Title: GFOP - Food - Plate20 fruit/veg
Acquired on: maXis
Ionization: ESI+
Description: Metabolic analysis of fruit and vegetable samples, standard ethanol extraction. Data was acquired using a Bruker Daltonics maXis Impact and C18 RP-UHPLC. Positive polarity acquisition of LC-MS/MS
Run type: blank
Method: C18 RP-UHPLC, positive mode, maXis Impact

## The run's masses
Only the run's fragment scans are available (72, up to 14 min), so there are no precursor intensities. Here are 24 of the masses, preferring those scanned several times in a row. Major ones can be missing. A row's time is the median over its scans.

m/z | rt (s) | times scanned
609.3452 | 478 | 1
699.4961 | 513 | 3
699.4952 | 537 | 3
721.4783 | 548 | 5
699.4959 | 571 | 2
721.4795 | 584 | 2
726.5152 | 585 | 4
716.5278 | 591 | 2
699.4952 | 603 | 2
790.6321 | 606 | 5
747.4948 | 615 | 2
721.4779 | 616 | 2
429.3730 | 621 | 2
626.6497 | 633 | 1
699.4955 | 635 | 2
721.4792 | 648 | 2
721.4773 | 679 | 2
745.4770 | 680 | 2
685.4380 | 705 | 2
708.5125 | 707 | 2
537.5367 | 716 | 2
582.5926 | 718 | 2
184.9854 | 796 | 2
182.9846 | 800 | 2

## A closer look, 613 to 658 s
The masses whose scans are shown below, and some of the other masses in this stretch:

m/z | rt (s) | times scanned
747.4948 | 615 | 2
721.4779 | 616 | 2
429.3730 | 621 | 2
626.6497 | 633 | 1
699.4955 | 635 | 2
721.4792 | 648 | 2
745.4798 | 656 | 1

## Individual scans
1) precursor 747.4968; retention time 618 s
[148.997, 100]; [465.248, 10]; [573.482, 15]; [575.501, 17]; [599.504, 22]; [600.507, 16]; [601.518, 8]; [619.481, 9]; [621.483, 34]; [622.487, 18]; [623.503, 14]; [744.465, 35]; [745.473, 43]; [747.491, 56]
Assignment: C41H73NaO8P+; most likely C41H73O8P as [M+Na]+. No structure assigned. Class: Glycerophospholipids.
Chance of each structure for C41H73O8P [M+Na]+: CCC=CCC=CCC=CCCCCCCCC(=O)OC(COC(=O)CCCCCCCC=CCCCCCCCC)COP(=O)(O)OCC, p=24%; CCCC=CCC=CCCCCCCCC(=O)OCC(COP(=O)(O)OCC)OC(=O)CCCCCCCCCC=CCC=CCCCCC, p=7%; none of these, p=69%
Peaks: 747.491: C41H73NaO8P+ (precursor); 623.503: C39H68NaO4+; 148.997: C2H7NaO4P+

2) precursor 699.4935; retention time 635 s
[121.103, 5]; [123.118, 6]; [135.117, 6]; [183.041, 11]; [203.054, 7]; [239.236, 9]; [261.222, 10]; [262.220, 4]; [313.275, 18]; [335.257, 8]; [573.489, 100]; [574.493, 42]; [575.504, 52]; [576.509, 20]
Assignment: [M+H]+ of C39H71O8P; a weak lead is CCC=CCC=CCC=CCCCCCCCC(=O)OC(COC(=O)CCCCCCCCCCCCCCC)COP(=O)(O)OCC or something close to it. Class: Glycerophospholipids.
Peaks: 575.504: C37H67O4+; 573.489: C37H65O4+; 335.257: C21H35O3+; 313.275: C19H37O3+; 261.222: C18H29O+; 239.236: C16H31O+; 183.041: C5H12O5P+; 135.117: C10H15+

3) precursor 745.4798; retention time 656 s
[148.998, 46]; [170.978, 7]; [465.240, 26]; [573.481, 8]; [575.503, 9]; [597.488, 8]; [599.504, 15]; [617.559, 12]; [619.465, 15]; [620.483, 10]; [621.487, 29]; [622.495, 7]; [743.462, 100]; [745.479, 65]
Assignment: Composition C41H71NaO8P+; not identified further. A better scan would help confirm this.

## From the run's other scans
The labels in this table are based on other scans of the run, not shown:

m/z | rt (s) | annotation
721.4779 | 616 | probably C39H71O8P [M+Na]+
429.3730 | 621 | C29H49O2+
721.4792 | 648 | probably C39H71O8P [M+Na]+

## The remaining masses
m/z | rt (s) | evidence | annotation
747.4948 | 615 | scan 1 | probably C41H73O8P [M+Na]+
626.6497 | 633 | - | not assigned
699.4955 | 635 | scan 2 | tentatively CCC=CCC=CCC=CCCCCCCCC(=O)OC(COC(=O)CCCCCCCCCCCCCCC)COP(=O)(O)OCC or an isomer, C39H71O8P [M+H]+
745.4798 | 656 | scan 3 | probably C41H71NaO8P+